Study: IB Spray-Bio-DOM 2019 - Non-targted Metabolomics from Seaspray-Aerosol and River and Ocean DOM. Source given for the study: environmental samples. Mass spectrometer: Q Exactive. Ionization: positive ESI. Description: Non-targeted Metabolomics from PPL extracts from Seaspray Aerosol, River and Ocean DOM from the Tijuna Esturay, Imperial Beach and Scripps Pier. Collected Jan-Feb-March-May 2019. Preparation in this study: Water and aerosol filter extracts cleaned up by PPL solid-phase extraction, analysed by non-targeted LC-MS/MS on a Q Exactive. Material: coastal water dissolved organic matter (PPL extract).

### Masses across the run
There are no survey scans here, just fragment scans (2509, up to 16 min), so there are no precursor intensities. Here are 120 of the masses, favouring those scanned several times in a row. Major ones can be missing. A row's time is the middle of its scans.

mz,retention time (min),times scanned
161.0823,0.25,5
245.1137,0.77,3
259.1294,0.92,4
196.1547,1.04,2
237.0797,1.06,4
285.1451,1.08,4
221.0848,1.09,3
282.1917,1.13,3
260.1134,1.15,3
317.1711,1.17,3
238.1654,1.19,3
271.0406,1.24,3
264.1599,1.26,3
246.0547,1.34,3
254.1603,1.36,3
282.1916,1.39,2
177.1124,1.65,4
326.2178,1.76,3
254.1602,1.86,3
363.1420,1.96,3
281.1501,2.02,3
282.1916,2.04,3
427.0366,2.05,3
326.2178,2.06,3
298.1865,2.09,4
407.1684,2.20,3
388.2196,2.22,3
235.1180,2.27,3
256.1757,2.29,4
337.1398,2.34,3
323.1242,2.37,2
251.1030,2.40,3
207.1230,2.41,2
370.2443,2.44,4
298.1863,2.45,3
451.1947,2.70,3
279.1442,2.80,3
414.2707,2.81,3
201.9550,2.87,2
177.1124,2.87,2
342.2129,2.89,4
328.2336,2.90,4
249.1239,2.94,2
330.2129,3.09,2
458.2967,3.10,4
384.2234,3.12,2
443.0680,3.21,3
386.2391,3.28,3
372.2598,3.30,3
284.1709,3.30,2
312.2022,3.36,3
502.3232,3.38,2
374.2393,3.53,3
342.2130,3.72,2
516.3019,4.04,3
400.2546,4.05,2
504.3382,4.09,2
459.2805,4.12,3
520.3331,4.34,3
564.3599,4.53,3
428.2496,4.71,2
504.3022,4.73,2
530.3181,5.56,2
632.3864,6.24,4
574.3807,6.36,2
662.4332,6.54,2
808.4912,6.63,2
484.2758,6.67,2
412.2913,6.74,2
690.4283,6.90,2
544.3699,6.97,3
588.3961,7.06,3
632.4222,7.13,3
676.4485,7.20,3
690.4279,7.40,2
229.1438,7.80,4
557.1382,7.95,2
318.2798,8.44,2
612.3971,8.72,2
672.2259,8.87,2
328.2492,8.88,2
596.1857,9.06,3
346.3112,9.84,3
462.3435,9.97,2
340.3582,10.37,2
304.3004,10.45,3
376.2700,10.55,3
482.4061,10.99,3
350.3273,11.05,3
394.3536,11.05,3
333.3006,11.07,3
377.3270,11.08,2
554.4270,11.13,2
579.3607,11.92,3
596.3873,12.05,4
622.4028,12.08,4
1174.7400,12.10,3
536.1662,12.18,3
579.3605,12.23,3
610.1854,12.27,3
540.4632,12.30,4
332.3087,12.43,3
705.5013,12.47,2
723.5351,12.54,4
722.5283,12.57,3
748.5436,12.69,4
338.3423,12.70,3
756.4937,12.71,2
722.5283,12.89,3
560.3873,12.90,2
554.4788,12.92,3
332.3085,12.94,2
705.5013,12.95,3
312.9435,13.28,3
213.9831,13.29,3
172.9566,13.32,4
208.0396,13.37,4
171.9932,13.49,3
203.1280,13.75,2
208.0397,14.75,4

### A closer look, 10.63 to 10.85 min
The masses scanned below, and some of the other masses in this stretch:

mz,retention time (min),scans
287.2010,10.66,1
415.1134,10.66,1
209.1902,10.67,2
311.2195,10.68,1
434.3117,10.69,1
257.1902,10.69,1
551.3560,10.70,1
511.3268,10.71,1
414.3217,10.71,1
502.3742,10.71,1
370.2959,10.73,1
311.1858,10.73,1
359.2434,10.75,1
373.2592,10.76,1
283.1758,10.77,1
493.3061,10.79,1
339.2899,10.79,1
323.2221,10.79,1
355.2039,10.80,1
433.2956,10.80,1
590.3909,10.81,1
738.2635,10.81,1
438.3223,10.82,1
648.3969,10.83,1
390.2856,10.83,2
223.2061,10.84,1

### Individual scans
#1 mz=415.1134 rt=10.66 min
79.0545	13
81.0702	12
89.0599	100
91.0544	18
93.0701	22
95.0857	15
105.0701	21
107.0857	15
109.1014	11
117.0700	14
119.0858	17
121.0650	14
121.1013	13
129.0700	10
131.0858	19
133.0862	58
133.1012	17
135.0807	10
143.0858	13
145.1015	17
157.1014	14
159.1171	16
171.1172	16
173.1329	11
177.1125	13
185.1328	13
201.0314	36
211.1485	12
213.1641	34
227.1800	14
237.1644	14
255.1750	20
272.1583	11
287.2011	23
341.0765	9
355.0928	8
Low-mass fragments fit 173.1329 C13H17+, 171.1172 C13H15+, 159.1171 C12H15+, 157.1014 C12H13+, 145.1015 C11H13+, 143.0858 C11H11+, 135.0807 C9H11O+, 131.0858 C10H11+, 129.0700 C10H9+, 121.1013 C9H13+, 121.0650 C8H9O+, 119.0858 C9H11+, 117.0700 C9H9+, 109.1014 C8H13+, 107.0857 C8H11+, 105.0701 C8H9+, 95.0857 C7H11+, 93.0701 C7H9+, 91.0544 C7H7+, 89.0599 C4H9O2+, 81.0702 C6H9+, 79.0545 C6H7+. Commonly read as 91.0544 (benzyl or tropylium), 89.0599 (polyethylene glycol unit), though other structures fit.

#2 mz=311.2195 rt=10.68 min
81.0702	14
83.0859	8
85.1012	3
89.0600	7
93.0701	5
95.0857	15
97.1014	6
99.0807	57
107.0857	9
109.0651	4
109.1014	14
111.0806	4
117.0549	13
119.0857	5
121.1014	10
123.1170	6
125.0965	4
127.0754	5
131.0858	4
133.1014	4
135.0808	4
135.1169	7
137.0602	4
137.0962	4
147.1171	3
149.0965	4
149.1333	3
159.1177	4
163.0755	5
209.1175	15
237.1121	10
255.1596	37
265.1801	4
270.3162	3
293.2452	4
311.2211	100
Low-mass fragments fit 117.0549 C5H9O3+, 111.0806 C7H11O+, 109.1014 C8H13+, 109.0651 C7H9O+, 107.0857 C8H11+, 99.0807 C6H11O+, 97.1014 C7H13+, 95.0857 C7H11+, 93.0701 C7H9+, 89.0600 C4H9O2+, 85.1012 C6H13+, 83.0859 C6H11+, 81.0702 C6H9+.

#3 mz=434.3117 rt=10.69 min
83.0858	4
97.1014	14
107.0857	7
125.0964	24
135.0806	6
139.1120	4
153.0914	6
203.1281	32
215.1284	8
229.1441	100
Likely formula C22H40O7 ([M+NH4]+, ion C22H44NO7+).
Peak assignments: 229.1441: C12H21O4+; 215.1284: C11H19O4+; 203.1281: C10H19O4+; 153.0914: C9H13O2+; 139.1120: C9H15O+; 135.0806: C9H11O+; 125.0964: C8H13O+; 107.0857: C8H11+; 97.1014: C7H13+; 83.0858: C6H11+

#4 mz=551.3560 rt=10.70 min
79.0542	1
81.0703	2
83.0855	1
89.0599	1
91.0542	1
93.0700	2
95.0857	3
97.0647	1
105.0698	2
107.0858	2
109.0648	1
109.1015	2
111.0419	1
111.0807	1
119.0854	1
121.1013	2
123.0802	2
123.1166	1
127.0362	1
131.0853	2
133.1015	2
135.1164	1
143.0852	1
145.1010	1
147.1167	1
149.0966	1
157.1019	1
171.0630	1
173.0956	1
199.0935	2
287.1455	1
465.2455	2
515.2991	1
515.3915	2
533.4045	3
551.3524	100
Low-mass fragments fit 157.1019 C12H13+, 149.0966 C10H13O+, 147.1167 C11H15+, 123.1166 C9H15+, 121.1013 C9H13+, 119.0854 C9H11+, 111.0807 C7H11O+, 109.1015 C8H13+, 109.0648 C7H9O+, 107.0858 C8H11+, 105.0698 C8H9+, 97.0647 C6H9O+, 95.0857 C7H11+, 93.0700 C7H9+, 91.0542 C7H7+, 89.0599 C4H9O2+, 83.0855 C6H11+, 81.0703 C6H9+, 79.0542 C6H7+. Commonly read as 91.0542 (benzyl or tropylium), 89.0599 (polyethylene glycol unit), though other structures fit.

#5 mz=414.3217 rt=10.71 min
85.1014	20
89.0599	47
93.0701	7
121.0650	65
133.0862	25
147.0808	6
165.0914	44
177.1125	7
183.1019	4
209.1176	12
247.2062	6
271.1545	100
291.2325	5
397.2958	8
Likely formula C23H40O5 ([M+NH4]+, ion C23H44NO5+).
Peak assignments: 397.2958: C23H41O5+ loss of NH3; 271.1545: C14H23O5+ loss of C9H21N; 209.1176: C12H17O3+; 183.1019: C10H15O3+; 165.0914: C10H13O2+; 147.0808: C10H11O+; 121.0650: C8H9O+; 93.0701: C7H9+; 85.1014: C6H13+

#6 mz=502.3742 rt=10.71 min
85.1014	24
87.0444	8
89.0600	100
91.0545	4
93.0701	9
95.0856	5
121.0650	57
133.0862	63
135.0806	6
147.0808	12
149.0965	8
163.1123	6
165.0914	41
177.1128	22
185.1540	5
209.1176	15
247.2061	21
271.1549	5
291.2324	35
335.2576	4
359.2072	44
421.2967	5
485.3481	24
Likely formula C27H48O7 ([M+NH4]+, ion C27H52NO7+). Class: Benzene and substituted derivatives.
Possible structures for C27H48O7 [M+NH4]+ (probability): 21% CCCCCCC(C)(C)c1ccc(OCCOCCOCCOCCOCCOCCO)cc1; 14% CCCCCCCCCc1ccc(OCCOCCOCCOCCOCCOCCO)cc1; 65% not listed
Peak assignments: 485.3481: C27H49O7+ loss of NH3; 421.2967: C25H41O5+; 359.2072: C18H31O7+ loss of C9H21N; 271.1549: C14H23O5+; 247.2061: C17H27O+; 209.1176: C12H17O3+; 185.1540: C11H21O2+; 165.0914: C10H13O2+; 163.1123: C11H15O+; 149.0965: C10H13O+; 147.0808: C10H11O+; 135.0806: C9H11O+; 121.0650: C8H9O+; 95.0856: C7H11+; 93.0701: C7H9+; 91.0545: C7H7+; 87.0444: C4H7O2+; 85.1014: C6H13+

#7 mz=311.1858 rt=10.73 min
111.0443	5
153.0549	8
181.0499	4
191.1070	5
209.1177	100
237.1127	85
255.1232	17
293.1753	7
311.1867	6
Likely formula C17H26O5 ([M+H]+, ion C17H27O5+).
Peak assignments: 311.1867: precursor; 293.1753: C17H25O4+ loss of H2O; 255.1232: C13H19O5+ loss of C4H8; 237.1127: C13H17O4+ loss of C4H10O; 209.1177: C12H17O3+ loss of C5H10O2; 191.1070: C12H15O2+ loss of C5H12O3; 181.0499: C9H9O4+ loss of C8H18O; 153.0549: C8H9O3+ loss of C9H18O2; 111.0443: C6H7O2+

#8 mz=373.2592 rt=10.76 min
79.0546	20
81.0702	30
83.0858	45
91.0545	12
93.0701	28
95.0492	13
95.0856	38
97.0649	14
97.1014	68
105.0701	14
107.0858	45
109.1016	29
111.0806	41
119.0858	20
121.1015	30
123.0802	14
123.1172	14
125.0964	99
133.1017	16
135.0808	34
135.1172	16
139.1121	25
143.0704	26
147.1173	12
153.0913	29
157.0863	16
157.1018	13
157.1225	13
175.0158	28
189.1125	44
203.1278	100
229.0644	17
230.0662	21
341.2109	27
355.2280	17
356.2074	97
Tentative composition C20H37O6+.
Peak assignments: 203.1278: C10H19O4+ loss of C10H18O2; 189.1125: C9H17O4+ loss of C11H20O2; 157.1225: C9H17O2+; 157.1018: C12H13+; 157.0863: C8H13O3+; 153.0913: C9H13O2+; 147.1173: C11H15+; 143.0704: C7H11O3+; 139.1121: C9H15O+; 135.1172: C10H15+; 135.0808: C9H11O+; 125.0964: C8H13O+; 123.1172: C9H15+; 123.0802: C8H11O+; 121.1015: C9H13+; 119.0858: C9H11+; 111.0806: C7H11O+; 109.1016: C8H13+; 107.0858: C8H11+; 105.0701: C8H9+; 97.1014: C7H13+; 97.0649: C6H9O+; 95.0856: C7H11+; 95.0492: C6H7O+; 93.0701: C7H9+; 91.0545: C7H7+; 83.0858: C6H11+; 81.0702: C6H9+; 79.0546: C6H7+

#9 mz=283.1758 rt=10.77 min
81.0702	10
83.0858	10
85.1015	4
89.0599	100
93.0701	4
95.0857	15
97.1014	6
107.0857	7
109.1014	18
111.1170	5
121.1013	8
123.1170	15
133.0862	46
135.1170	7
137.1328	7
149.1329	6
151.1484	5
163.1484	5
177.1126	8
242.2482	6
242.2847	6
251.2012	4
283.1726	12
Tentatively Hexaethylene glycol, OCCOCCOCCOCCOCCOCCO (C12H26O7, [M+H]+).
Possible structures for C12H26O7 [M+H]+ (probability): 56% Hexaethylene glycol, OCCOCCOCCOCCOCCOCCO; 44% not listed
Peak assignments: 283.1726: precursor; 177.1126: C8H17O4+ loss of C4H10O3; 151.1484: C11H19+; 149.1329: C11H17+; 137.1328: C10H17+; 135.1170: C10H15+; 123.1170: C9H15+; 121.1013: C9H13+; 111.1170: C8H15+; 109.1014: C8H13+; 107.0857: C8H11+; 97.1014: C7H13+; 95.0857: C7H11+; 93.0701: C7H9+; 89.0599: C4H9O2+ loss of C8H18O5; 85.1015: C6H13+ loss of C6H14O7; 83.0858: C6H11+; 81.0702: C6H9+

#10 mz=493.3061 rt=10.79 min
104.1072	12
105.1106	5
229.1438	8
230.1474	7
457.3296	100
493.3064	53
Neutral losses: HCl to 457.3296. Low-mass fragments fit 104.1072 C5H14NO+.

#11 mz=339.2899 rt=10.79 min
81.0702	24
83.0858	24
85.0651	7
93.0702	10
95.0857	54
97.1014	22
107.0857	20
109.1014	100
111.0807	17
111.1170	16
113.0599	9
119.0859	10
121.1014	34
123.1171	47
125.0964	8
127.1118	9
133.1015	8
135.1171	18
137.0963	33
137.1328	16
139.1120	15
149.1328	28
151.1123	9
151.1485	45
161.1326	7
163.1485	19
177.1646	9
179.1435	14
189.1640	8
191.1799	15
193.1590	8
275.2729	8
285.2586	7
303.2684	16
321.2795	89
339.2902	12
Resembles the [M+H]+ spectrum of FA 18:2 (m/z 281.2475); the precursor differs by +C3H6O. (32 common, 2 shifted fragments) So [M+H]+ of C21H38O3. The link is tentative.
Peak assignments: 339.2902: precursor; 321.2795: C21H37O2+ loss of H2O; 303.2684: C21H35O+ loss of 2 H2O; 193.1590: C13H21O+ loss of C8H18O2; 179.1435: C12H19O+ loss of C9H20O2; 163.1485: C12H19+ loss of C9H20O3; 161.1326: C12H17+; 151.1485: C11H19+ loss of C10H20O3; 151.1123: C10H15O+ loss of C11H24O2; 149.1328: C11H17+ loss of C10H22O3; 139.1120: C9H15O+; 137.1328: C10H17+; 137.0963: C9H13O+; 135.1171: C10H15+; 125.0964: C8H13O+; 123.1171: C9H15+; 121.1014: C9H13+; 119.0859: C9H11+; 111.1170: C8H15+; 111.0807: C7H11O+; 109.1014: C8H13+; 107.0857: C8H11+; 97.1014: C7H13+; 95.0857: C7H11+; 93.0702: C7H9+; 83.0858: C6H11+; 81.0702: C6H9+

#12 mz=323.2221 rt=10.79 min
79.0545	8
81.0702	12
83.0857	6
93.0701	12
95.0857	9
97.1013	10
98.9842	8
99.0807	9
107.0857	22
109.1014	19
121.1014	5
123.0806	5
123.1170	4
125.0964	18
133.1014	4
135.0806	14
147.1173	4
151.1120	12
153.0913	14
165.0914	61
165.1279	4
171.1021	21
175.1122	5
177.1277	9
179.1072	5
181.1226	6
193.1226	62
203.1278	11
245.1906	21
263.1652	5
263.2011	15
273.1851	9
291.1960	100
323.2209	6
Composition C19H31O4+; not identified further.
Peak assignments: 323.2209: precursor; 291.1960: C18H27O3+ loss of CH4O; 273.1851: C18H25O2+; 263.2011: C17H27O2+ loss of C2H4O2; 263.1652: C16H23O3+ loss of C3H8O; 245.1906: C17H25O+ loss of C2H6O3; 203.1278: C10H19O4+ loss of C9H12; 193.1226: C12H17O2+ loss of C7H14O2; 181.1226: C11H17O2+ loss of C8H14O2; 179.1072: C11H15O2+ loss of C8H16O2; 177.1277: C12H17O+ loss of C7H14O3; 175.1122: C12H15O+ loss of C7H16O3; 171.1021: C9H15O3+ loss of C10H16O; 165.1279: C11H17O+ loss of C8H14O3; 165.0914: C10H13O2+ loss of C9H18O2; 153.0913: C9H13O2+ loss of C10H18O2; 151.1120: C10H15O+ loss of C9H16O3; 147.1173: C11H15+ loss of C8H16O4; 135.0806: C9H11O+ loss of C10H20O3; 125.0964: C8H13O+ loss of C11H18O3; 123.1170: C9H15+; 123.0806: C8H11O+; 121.1014: C9H13+; 109.1014: C8H13+; 107.0857: C8H11+; 99.0807: C6H11O+; 97.1013: C7H13+; 95.0857: C7H11+; 93.0701: C7H9+; 83.0857: C6H11+; 81.0702: C6H9+; 79.0545: C6H7+

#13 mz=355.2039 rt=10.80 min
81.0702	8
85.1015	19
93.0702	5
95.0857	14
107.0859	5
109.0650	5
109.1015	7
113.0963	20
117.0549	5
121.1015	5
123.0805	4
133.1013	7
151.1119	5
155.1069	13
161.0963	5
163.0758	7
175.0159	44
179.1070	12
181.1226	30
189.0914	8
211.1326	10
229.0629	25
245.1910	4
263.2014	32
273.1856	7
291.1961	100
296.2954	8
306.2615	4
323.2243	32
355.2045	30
Composition C19H32O4P+; not identified further. This scan alone may not settle the call.

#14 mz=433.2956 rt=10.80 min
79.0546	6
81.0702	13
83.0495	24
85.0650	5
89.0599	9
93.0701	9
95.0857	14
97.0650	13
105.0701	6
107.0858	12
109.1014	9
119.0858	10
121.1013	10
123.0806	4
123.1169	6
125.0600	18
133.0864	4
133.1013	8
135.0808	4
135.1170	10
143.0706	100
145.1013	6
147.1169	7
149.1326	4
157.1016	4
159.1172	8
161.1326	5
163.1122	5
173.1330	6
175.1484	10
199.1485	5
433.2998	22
Composition C26H41O5+; not identified further.
Peak assignments: 433.2998: precursor; 199.1485: C15H19+; 175.1484: C13H19+; 173.1330: C13H17+; 163.1122: C11H15O+; 161.1326: C12H17+; 159.1172: C12H15+; 157.1016: C12H13+; 149.1326: C11H17+; 147.1169: C11H15+; 145.1013: C11H13+; 143.0706: C7H11O3+; 135.1170: C10H15+; 135.0808: C9H11O+; 125.0600: C7H9O2+; 123.1169: C9H15+; 123.0806: C8H11O+; 121.1013: C9H13+; 119.0858: C9H11+; 109.1014: C8H13+; 107.0858: C8H11+; 105.0701: C8H9+; 97.0650: C6H9O+; 95.0857: C7H11+; 93.0701: C7H9+; 85.0650: C5H9O+; 83.0495: C5H7O+; 81.0702: C6H9+; 79.0546: C6H7+

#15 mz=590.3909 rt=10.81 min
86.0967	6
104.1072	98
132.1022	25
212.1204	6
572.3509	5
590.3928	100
Low-mass fragments fit 132.1022 C6H14NO2+, 104.1072 C5H14NO+, 86.0967 C5H12N+. Commonly read as 104.1072 (choline), though other structures fit. Formula candidates: C30H56NO10+ 0.69.

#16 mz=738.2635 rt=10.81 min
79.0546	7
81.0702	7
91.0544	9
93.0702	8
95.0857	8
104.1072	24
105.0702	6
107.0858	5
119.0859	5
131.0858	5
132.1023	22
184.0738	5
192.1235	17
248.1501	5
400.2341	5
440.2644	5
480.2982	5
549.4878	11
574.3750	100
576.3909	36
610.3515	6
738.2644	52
Low-mass fragments fit 132.1023 C6H14NO2+, 105.0702 C8H9+, 104.1072 C5H14NO+, 95.0857 C7H11+, 93.0702 C7H9+, 91.0544 C7H7+, 81.0702 C6H9+, 79.0546 C6H7+. Commonly read as 104.1072 (choline), though other structures fit.

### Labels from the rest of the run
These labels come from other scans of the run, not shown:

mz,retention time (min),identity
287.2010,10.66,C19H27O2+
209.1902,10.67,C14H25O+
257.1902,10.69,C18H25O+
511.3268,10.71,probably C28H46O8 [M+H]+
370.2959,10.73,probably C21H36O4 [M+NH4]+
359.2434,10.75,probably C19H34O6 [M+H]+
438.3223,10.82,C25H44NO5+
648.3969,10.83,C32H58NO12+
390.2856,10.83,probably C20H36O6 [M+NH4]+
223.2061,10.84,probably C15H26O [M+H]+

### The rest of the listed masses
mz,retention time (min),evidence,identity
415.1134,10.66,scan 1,unknown
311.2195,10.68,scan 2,unknown
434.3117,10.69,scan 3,probably C22H40O7 [M+NH4]+
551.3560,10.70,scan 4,unknown
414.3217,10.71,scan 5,probably C23H40O5 [M+NH4]+
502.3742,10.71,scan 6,probably C27H48O7 [M+NH4]+
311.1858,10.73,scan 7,probably C17H26O5 [M+H]+
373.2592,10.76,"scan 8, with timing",probably [M+H]+ of the molecule that gives 390.2856 (C20H36O6)
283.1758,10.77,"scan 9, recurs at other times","tentatively Hexaethylene glycol, C12H26O7 [M+H]+, usually a lab contaminant (perhaps background, or a peak's tail)"
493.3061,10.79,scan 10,unknown
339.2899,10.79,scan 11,probably C21H38O3 [M+H]+
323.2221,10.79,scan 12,C19H31O4+
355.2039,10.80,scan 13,probably C19H32O4P+
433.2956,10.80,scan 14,C26H41O5+
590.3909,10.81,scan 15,unknown
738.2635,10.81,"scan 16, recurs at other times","unknown (perhaps background, or a peak's tail)"

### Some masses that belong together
- At 10.83 min, 2 masses probably come from one molecule, C20H36O6: 390.2856 [M+NH4]+ and 373.2592 [M+H]+.